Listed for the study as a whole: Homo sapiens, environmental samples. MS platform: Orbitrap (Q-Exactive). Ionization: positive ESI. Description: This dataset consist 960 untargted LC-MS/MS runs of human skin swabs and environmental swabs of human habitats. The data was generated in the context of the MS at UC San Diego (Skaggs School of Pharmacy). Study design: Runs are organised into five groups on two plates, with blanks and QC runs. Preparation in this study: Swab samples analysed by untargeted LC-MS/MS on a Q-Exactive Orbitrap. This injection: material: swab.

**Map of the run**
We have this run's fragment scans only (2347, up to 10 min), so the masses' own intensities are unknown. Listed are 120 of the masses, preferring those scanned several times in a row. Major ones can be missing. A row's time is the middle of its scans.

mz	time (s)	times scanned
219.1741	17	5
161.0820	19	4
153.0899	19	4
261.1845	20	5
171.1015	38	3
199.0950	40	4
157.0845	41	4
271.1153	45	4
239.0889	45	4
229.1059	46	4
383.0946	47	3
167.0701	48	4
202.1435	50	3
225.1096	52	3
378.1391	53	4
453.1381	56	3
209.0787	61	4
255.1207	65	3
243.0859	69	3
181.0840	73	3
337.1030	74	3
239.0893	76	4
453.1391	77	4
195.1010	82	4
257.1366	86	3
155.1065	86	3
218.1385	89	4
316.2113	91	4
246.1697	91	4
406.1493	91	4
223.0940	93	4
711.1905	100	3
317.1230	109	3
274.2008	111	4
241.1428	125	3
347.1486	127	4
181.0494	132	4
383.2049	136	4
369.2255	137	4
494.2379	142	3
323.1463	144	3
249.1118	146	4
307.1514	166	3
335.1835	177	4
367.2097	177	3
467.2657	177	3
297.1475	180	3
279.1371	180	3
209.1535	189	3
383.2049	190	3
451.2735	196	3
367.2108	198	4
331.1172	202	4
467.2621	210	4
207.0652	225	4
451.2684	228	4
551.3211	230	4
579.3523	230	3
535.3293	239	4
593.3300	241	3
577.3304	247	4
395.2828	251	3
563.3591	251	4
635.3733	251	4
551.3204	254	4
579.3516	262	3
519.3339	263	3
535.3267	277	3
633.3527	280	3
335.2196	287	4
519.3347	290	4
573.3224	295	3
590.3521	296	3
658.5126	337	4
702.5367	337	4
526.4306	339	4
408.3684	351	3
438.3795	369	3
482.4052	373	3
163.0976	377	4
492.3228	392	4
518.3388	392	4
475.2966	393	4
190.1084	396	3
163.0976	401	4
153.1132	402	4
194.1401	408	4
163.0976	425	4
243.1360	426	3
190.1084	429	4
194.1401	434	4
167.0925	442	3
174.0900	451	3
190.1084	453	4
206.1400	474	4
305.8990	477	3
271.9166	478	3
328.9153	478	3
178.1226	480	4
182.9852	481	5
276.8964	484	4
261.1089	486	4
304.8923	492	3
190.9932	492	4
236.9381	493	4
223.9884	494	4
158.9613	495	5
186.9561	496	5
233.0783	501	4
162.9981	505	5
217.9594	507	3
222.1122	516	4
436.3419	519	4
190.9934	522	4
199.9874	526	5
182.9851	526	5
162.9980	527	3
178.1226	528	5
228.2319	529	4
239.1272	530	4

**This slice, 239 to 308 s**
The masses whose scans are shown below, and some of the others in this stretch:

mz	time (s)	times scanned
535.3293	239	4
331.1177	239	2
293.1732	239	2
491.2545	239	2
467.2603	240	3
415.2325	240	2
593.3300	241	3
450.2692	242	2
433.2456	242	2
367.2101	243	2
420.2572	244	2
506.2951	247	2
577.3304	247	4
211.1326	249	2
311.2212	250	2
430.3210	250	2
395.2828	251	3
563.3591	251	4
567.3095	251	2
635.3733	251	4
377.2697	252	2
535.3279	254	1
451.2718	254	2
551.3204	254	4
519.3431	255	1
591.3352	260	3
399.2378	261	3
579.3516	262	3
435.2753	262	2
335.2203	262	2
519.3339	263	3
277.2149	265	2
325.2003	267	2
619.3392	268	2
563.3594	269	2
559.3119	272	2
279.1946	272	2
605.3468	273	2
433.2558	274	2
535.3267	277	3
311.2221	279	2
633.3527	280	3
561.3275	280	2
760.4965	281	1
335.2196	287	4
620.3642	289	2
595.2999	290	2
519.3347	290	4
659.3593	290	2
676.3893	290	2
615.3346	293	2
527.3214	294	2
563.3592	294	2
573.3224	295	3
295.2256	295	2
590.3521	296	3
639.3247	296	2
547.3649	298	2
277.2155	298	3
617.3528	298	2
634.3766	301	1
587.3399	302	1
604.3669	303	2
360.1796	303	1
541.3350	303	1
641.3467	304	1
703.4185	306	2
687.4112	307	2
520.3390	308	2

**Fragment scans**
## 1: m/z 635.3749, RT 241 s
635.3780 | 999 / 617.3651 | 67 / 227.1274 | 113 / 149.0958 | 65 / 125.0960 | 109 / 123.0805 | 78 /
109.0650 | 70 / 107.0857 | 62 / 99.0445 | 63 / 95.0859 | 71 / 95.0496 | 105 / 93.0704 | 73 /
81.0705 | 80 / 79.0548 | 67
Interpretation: Best ion formula, uncertain: C35H55O10+. This scan alone may not settle the call.
Peak formulas, by exact mass:
635.3780 = C35H55O10+ (precursor)
227.1274 = C12H19O4+
109.0650 = C7H9O+
107.0857 = C8H11+
99.0445 = C5H7O2+
95.0859 = C7H11+
95.0496 = C6H7O+
93.0704 = C7H9+
81.0705 = C6H9+
79.0548 = C6H7+

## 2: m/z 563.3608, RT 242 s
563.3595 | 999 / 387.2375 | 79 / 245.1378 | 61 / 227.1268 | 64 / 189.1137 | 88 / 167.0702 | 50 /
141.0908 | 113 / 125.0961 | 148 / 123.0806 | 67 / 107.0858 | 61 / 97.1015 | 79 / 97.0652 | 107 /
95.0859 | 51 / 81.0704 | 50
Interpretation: Fragments with one fitting formula: 141.0908 C8H13O2+, 107.0858 C8H11+, 97.1015 C7H13+, 97.0652 C6H9O+, 95.0859 C7H11+, 81.0704 C6H9+.

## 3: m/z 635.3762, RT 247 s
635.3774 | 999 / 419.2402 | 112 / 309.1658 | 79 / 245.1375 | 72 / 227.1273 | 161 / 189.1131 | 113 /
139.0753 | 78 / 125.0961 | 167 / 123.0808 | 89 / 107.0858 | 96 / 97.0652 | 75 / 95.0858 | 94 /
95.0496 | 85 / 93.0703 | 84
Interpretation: Best ion formula, uncertain: C35H55O10+. This scan alone may not settle the call.
Peak formulas, by exact mass:
635.3774 = C35H55O10+ (precursor)
245.1375 = C12H21O5+
227.1273 = C12H19O4+
139.0753 = C8H11O2+
107.0858 = C8H11+
97.0652 = C6H9O+
95.0858 = C7H11+
95.0496 = C6H7O+
93.0703 = C7H9+

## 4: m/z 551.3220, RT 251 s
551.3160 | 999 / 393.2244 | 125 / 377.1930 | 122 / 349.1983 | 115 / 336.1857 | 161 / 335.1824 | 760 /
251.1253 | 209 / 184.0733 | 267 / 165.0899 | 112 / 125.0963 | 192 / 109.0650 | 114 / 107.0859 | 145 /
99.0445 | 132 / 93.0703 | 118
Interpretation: Fragments with one fitting formula: 109.0650 C7H9O+, 107.0859 C8H11+, 99.0445 C5H7O2+, 93.0703 C7H9+. Candidate ion formulas, none certain: C31H43N4O5+, score 0.14.

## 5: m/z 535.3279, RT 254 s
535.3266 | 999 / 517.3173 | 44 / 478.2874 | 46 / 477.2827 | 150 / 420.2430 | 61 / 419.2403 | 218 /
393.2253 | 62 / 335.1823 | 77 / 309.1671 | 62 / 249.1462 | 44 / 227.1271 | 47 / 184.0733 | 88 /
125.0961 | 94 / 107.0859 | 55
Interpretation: Neutral losses: H2O to 517.3173. Fragments with one fitting formula: 107.0859 C8H11+.

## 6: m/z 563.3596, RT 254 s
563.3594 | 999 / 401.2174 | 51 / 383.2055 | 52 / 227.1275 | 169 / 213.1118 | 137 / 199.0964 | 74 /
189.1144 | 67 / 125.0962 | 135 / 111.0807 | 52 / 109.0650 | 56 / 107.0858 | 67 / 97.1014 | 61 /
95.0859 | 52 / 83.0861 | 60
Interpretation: Fragments with one fitting formula: 111.0807 C7H11O+, 109.0650 C7H9O+, 107.0858 C8H11+, 97.1014 C7H13+, 95.0859 C7H11+, 83.0861 C6H11+.

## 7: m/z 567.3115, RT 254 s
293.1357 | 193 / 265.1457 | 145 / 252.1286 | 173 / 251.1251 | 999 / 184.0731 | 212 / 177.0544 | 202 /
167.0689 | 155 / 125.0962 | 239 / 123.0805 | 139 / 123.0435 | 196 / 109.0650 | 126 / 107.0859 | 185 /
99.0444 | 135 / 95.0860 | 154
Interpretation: Best ion formula, uncertain: C28H48NaO10+. The call may need more than this one scan.
Peak formulas, by exact mass:
293.1357 = C14H22NaO5+
251.1251 = C12H20NaO4+
177.0544 = C10H9O3+
123.0435 = C7H7O2+
109.0650 = C7H9O+
107.0859 = C8H11+
99.0444 = C5H7O2+
95.0860 = C7H11+

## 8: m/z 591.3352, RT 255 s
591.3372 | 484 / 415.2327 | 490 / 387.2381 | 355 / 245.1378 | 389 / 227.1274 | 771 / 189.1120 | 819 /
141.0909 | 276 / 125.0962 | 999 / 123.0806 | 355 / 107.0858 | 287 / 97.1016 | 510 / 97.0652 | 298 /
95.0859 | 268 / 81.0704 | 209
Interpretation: Fragments with one fitting formula: 141.0909 C8H13O2+, 107.0858 C8H11+, 97.1016 C7H13+, 97.0652 C6H9O+, 95.0859 C7H11+, 81.0704 C6H9+. Candidate ion formulas, none certain: C29H51O12+, score 0.32.

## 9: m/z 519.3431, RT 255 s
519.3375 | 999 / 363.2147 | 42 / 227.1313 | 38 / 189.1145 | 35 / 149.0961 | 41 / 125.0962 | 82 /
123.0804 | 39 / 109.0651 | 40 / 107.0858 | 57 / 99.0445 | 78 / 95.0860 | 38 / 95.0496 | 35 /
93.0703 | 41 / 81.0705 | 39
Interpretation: Fragments with one fitting formula: 109.0651 C7H9O+, 107.0858 C8H11+, 99.0445 C5H7O2+, 95.0860 C7H11+, 95.0496 C6H7O+, 93.0703 C7H9+, 81.0705 C6H9+. Candidate ion formulas, none certain: C29H47N2O6+, score 0.17.

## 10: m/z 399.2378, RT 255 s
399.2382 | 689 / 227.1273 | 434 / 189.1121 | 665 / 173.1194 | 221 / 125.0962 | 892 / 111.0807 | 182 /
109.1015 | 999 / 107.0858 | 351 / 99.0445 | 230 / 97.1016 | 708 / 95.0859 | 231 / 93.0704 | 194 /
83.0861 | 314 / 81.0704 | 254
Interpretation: Likely formula C21H34O7 ([M+H]+, ion C21H35O7+).
Peak formulas, by exact mass:
399.2382 = C21H35O7+ (precursor)
227.1273 = C12H19O4+
189.1121 = C9H17O4+
111.0807 = C7H11O+
109.1015 = C8H13+
107.0858 = C8H11+
99.0445 = C5H7O2+
97.1016 = C7H13+
95.0859 = C7H11+
93.0704 = C7H9+
83.0861 = C6H11+
81.0704 = C6H9+

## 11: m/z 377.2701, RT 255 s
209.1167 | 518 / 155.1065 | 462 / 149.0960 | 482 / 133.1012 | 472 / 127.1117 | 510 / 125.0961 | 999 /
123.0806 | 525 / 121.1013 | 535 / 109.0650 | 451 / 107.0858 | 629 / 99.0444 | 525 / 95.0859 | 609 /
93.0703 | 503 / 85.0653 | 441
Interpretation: Best ion formula, uncertain: C23H37O4+. This scan alone may not settle the call.
Peak formulas, by exact mass:
209.1167 = C12H17O3+
155.1065 = C9H15O2+
127.1117 = C8H15O+
109.0650 = C7H9O+
107.0858 = C8H11+
99.0444 = C5H7O2+
95.0859 = C7H11+
93.0703 = C7H9+
85.0653 = C5H9O+

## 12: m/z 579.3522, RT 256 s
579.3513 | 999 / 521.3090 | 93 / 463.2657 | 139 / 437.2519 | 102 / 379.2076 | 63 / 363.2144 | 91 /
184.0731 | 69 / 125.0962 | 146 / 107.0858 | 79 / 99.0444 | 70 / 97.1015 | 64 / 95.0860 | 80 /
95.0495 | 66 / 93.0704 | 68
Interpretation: Fragments with one fitting formula: 107.0858 C8H11+, 99.0444 C5H7O2+, 97.1015 C7H13+, 95.0860 C7H11+, 95.0495 C6H7O+, 93.0704 C7H9+.

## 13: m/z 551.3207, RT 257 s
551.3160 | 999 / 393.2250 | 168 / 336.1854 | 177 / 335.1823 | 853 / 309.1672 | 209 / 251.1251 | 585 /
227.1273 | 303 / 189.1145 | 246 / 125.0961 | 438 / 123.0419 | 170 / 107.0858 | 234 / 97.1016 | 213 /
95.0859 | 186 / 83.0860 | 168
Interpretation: Fragments with one fitting formula: 107.0858 C8H11+, 97.1016 C7H13+, 95.0859 C7H11+, 83.0860 C6H11+.

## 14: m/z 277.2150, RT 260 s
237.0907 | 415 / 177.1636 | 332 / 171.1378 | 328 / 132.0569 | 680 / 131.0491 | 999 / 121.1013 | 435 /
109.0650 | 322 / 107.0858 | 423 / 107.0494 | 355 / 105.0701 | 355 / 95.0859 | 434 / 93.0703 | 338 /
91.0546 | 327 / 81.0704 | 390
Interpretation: Composition C18H29O2+; not identified further.
Peak formulas, by exact mass:
177.1636 = C13H21+
171.1378 = C10H19O2+
132.0569 = C9H8O+•
131.0491 = C9H7O+
109.0650 = C7H9O+
107.0858 = C8H11+
107.0494 = C7H7O+
105.0701 = C8H9+
95.0859 = C7H11+
93.0703 = C7H9+
91.0546 = C7H7+
81.0704 = C6H9+

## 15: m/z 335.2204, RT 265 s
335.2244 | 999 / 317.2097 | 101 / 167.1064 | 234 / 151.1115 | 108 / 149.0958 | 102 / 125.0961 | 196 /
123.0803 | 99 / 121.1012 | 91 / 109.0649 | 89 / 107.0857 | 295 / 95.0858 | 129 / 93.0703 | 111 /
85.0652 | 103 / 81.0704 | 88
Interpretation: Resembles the [M+H-H2O]+ spectrum of FA 18:3;O2 (m/z 293.2111); the precursor differs by +C2H2O. That gives C20H31O4+. Treat the relationship as a lead only.
Peak formulas, by exact mass:
335.2244 = C20H31O4+ (precursor)
317.2097 = C20H29O3+
167.1064 = C10H15O2+
151.1115 = C10H15O+
109.0649 = C7H9O+
107.0857 = C8H11+
95.0858 = C7H11+
93.0703 = C7H9+
85.0652 = C5H9O+
81.0704 = C6H9+

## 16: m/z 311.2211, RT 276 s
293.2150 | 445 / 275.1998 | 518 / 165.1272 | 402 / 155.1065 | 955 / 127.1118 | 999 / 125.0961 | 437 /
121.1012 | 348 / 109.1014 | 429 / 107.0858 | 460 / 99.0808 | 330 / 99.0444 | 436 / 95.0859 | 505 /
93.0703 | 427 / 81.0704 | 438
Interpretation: Composition C18H31O4+; not identified further.
Peak formulas, by exact mass:
275.1998 = C18H27O2+
165.1272 = C11H17O+
155.1065 = C9H15O2+
127.1118 = C8H15O+
109.1014 = C8H13+
107.0858 = C8H11+
99.0808 = C6H11O+
99.0444 = C5H7O2+
95.0859 = C7H11+
93.0703 = C7H9+
81.0704 = C6H9+

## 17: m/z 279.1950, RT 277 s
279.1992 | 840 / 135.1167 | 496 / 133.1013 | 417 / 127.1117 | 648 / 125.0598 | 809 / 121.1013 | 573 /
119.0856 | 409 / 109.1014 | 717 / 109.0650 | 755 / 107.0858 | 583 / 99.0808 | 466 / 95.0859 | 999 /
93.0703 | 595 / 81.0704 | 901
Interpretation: Level 3: related to the [M+H]+ ion of b-Caryophyllene oxide, C=C1CCC2OC2(C)CCC2C1CC2(C)C, with +C2H2O2 (+58.0055 Da). Formula C17H26O3, [M+H]+. The link is tentative.
Peak formulas, by exact mass:
135.1167 = C10H15+
125.0598 = C7H9O2+
119.0856 = C9H11+
109.1014 = C8H13+
109.0650 = C7H9O+
107.0858 = C8H11+
95.0859 = C7H11+
93.0703 = C7H9+
81.0704 = C6H9+

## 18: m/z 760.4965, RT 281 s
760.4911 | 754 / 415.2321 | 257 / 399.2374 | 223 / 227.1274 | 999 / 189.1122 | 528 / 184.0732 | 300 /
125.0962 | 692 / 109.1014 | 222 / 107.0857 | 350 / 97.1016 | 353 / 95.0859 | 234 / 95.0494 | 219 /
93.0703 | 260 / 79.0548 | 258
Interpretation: Fragments with one fitting formula: 109.1014 C8H13+, 107.0857 C8H11+, 97.1016 C7H13+, 95.0859 C7H11+, 95.0494 C6H7O+, 93.0703 C7H9+, 79.0548 C6H7+.

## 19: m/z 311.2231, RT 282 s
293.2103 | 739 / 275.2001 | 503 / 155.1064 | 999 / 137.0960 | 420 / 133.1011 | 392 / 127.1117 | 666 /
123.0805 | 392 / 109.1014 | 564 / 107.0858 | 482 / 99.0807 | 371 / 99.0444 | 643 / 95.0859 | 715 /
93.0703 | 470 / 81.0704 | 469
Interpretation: Composition C18H31O4+; not identified further.
Peak formulas, by exact mass:
293.2103 = C18H29O3+
275.2001 = C18H27O2+
155.1064 = C9H15O2+
137.0960 = C9H13O+
127.1117 = C8H15O+
109.1014 = C8H13+
107.0858 = C8H11+
99.0807 = C6H11O+
99.0444 = C5H7O2+
95.0859 = C7H11+
93.0703 = C7H9+
81.0704 = C6H9+

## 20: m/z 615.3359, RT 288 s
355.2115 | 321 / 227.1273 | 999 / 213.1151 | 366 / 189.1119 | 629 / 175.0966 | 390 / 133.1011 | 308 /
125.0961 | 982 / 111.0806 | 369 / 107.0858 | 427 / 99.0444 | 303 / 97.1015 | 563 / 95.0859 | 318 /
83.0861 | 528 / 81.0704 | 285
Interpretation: Formula C31H50O12 ([M+H]+), rings plus double bonds: 7. No structure assigned.
Peak formulas, by exact mass:
355.2115 = C19H31O6+
227.1273 = C12H19O4+
189.1119 = C9H17O4+
175.0966 = C8H15O4+
111.0806 = C7H11O+
107.0858 = C8H11+
99.0444 = C5H7O2+
97.1015 = C7H13+
95.0859 = C7H11+
83.0861 = C6H11+
81.0704 = C6H9+

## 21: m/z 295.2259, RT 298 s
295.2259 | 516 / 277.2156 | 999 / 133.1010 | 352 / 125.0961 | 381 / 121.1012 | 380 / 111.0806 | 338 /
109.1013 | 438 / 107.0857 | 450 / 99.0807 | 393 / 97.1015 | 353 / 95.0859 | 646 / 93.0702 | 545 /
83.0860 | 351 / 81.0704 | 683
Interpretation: Composition C18H31O3+; not identified further.
Peak formulas, by exact mass:
295.2259 = C18H31O3+ (precursor)
277.2156 = C18H29O2+
111.0806 = C7H11O+
109.1013 = C8H13+
107.0857 = C8H11+
99.0807 = C6H11O+
97.1015 = C7H13+
95.0859 = C7H11+
93.0702 = C7H9+
83.0860 = C6H11+
81.0704 = C6H9+

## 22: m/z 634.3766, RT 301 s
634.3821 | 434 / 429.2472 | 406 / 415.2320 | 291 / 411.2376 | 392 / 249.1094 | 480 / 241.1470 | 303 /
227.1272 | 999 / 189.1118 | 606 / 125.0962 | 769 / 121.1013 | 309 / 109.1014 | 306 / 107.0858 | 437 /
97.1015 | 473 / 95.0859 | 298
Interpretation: Best ion formula, uncertain: C31H56NO12+.
Peak formulas, by exact mass:
634.3821 = C31H56NO12+ (precursor)
429.2472 = C22H37O8+
415.2320 = C21H35O8+
411.2376 = C22H35O7+
241.1470 = C16H19NO+•
227.1272 = C12H19O4+
189.1118 = C9H17O4+
109.1014 = C8H13+
107.0858 = C8H11+
97.1015 = C7H13+
95.0859 = C7H11+

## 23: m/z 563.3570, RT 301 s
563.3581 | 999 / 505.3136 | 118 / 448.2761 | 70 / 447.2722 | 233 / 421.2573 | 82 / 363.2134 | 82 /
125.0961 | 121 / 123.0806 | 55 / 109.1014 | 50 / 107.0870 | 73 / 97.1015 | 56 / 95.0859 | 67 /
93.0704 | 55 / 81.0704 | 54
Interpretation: Best ion formula, uncertain: C32H51O8+.
Peak formulas, by exact mass:
563.3581 = C32H51O8+ (precursor)
505.3136 = C29H45O7+
447.2722 = C26H39O6+
421.2573 = C24H37O6+
109.1014 = C8H13+
97.1015 = C7H13+
95.0859 = C7H11+
93.0704 = C7H9+
81.0704 = C6H9+
Structure candidates for C32H50O8 [M+H]+, most likely first:
C=C1C=C(C)C(C)(O)CC(O)CC(=O)C(O)C(O)C(C)CC(C)OC(=O)C(C)=CCCC=CC2OC2CC(C)C1, p=0.21
none of these, p=0.79

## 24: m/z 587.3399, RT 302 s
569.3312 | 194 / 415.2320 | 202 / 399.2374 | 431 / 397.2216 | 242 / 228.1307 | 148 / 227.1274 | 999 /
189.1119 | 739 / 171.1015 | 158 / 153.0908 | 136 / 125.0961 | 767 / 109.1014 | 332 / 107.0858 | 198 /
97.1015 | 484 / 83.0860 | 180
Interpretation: Best ion formula, uncertain: C30H51O11+.
Peak formulas, by exact mass:
569.3312 = C30H49O10+
415.2320 = C21H35O8+
399.2374 = C21H35O7+
397.2216 = C21H33O7+
227.1274 = C12H19O4+
189.1119 = C9H17O4+
171.1015 = C9H15O3+
109.1014 = C8H13+
107.0858 = C8H11+
97.1015 = C7H13+
83.0860 = C6H11+

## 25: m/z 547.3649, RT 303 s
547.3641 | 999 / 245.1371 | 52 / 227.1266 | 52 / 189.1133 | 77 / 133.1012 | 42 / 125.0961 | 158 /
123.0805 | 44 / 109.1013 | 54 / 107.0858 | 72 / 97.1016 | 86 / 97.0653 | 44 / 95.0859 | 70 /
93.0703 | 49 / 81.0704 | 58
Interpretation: Fragments with one fitting formula: 109.1013 C8H13+, 107.0858 C8H11+, 97.1016 C7H13+, 97.0653 C6H9O+, 95.0859 C7H11+, 93.0703 C7H9+, 81.0704 C6H9+.

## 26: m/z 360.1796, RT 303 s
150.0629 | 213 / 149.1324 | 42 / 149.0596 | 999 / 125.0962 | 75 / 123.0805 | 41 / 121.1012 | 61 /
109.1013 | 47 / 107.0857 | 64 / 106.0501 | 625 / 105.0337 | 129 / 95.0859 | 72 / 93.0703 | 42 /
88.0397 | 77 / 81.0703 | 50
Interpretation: Best ion formula, uncertain: C20H26NO5+. This scan alone may not settle the call.
Peak formulas, by exact mass:
149.1324 = C11H17+
149.0596 = C9H9O2+
109.1013 = C8H13+
107.0857 = C8H11+
105.0337 = C7H5O+
95.0859 = C7H11+
93.0703 = C7H9+
81.0703 = C6H9+

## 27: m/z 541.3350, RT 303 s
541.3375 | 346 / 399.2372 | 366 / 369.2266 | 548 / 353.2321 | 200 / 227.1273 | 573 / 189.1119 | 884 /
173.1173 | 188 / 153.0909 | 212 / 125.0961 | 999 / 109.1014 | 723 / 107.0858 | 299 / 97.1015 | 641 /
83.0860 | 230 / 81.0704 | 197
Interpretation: Candidate ion formulas, none certain: C29H49O9+, score 0.65. Assuming C29H49O9+: assigned product ions: 399.2372 C21H35O7+, 369.2266 C20H33O6+, 353.2321 C20H33O5+, 227.1273 C12H19O4+, 189.1119 C9H17O4+, 173.1173 C9H17O3+, 109.1014 C8H13+, 107.0858 C8H11+, 97.1015 C7H13+, 83.0860 C6H11+, 81.0704 C6H9+.

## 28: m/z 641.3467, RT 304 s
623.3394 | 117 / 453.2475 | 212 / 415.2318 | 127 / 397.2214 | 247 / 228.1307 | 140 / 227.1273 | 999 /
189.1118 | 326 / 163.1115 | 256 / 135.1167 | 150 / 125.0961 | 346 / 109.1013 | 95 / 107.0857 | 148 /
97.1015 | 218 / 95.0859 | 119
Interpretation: Fragments with one fitting formula: 163.1115 C11H15O+, 135.1167 C10H15+, 109.1013 C8H13+, 107.0857 C8H11+, 97.1015 C7H13+, 95.0859 C7H11+.

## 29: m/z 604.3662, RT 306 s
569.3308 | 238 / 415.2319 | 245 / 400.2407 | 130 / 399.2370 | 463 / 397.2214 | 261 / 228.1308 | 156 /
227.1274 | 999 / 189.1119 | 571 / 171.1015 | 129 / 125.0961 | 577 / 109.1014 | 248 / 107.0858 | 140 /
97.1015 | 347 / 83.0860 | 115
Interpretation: Best ion formula, uncertain: C30H54NO11+.
Peak formulas, by exact mass:
569.3308 = C30H49O10+
415.2319 = C21H35O8+
399.2370 = C21H35O7+
397.2214 = C21H33O7+
227.1274 = C12H19O4+
189.1119 = C9H17O4+
171.1015 = C9H15O3+
109.1014 = C8H13+
107.0858 = C8H11+
97.1015 = C7H13+
83.0860 = C6H11+

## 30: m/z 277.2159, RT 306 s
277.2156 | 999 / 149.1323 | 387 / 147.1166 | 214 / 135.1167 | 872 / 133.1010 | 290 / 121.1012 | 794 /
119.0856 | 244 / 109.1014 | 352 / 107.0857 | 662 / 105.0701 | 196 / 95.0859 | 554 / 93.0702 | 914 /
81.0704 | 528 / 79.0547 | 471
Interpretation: Composition C18H29O2+; not identified further.
Peak formulas, by exact mass:
277.2156 = C18H29O2+ (precursor)
149.1323 = C11H17+
147.1166 = C11H15+
135.1167 = C10H15+
119.0856 = C9H11+
109.1014 = C8H13+
107.0857 = C8H11+
105.0701 = C8H9+
95.0859 = C7H11+
93.0702 = C7H9+
81.0704 = C6H9+
79.0547 = C6H7+

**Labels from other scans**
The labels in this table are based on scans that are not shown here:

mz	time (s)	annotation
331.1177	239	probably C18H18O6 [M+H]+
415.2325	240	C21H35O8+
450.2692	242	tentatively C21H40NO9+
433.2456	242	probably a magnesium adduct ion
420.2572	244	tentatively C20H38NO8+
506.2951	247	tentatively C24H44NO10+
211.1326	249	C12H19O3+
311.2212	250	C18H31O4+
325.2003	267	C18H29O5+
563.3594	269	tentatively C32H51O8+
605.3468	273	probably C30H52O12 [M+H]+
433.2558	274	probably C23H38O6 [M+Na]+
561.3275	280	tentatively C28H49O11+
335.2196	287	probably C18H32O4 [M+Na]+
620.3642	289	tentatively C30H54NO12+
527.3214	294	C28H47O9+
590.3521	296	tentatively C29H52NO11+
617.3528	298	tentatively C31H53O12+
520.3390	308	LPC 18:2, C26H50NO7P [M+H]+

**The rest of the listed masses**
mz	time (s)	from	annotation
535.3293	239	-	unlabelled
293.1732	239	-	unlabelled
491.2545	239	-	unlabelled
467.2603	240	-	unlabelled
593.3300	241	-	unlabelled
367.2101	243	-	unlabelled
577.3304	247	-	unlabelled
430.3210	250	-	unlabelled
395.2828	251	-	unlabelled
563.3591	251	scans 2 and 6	unlabelled
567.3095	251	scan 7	tentatively C28H48NaO10+
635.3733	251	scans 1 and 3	tentatively C35H55O10+
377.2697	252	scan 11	tentatively C23H37O4+
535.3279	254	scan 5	unlabelled
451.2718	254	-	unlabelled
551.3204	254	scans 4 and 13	unlabelled
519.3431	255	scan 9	unlabelled
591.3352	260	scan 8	unlabelled
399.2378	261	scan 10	probably C21H34O7 [M+H]+
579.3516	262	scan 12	unlabelled
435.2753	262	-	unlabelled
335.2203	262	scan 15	C20H31O4+
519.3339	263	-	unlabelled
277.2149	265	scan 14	C18H29O2+
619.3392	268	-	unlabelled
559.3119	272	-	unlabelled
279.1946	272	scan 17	probably C17H26O3 [M+H]+
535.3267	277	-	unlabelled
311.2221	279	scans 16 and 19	C18H31O4+
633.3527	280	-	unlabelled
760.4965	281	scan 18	unlabelled
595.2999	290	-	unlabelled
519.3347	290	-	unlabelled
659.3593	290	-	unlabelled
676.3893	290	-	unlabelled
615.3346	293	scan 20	probably C31H50O12 [M+H]+
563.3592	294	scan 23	tentatively C32H51O8+
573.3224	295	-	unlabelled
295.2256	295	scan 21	C18H31O3+
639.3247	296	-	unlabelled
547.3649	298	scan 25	unlabelled
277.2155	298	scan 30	C18H29O2+
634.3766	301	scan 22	tentatively C31H56NO12+
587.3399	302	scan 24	tentatively C30H51O11+
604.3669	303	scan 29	tentatively C30H54NO11+
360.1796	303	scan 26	tentatively C20H26NO5+
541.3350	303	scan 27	unlabelled
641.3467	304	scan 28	unlabelled
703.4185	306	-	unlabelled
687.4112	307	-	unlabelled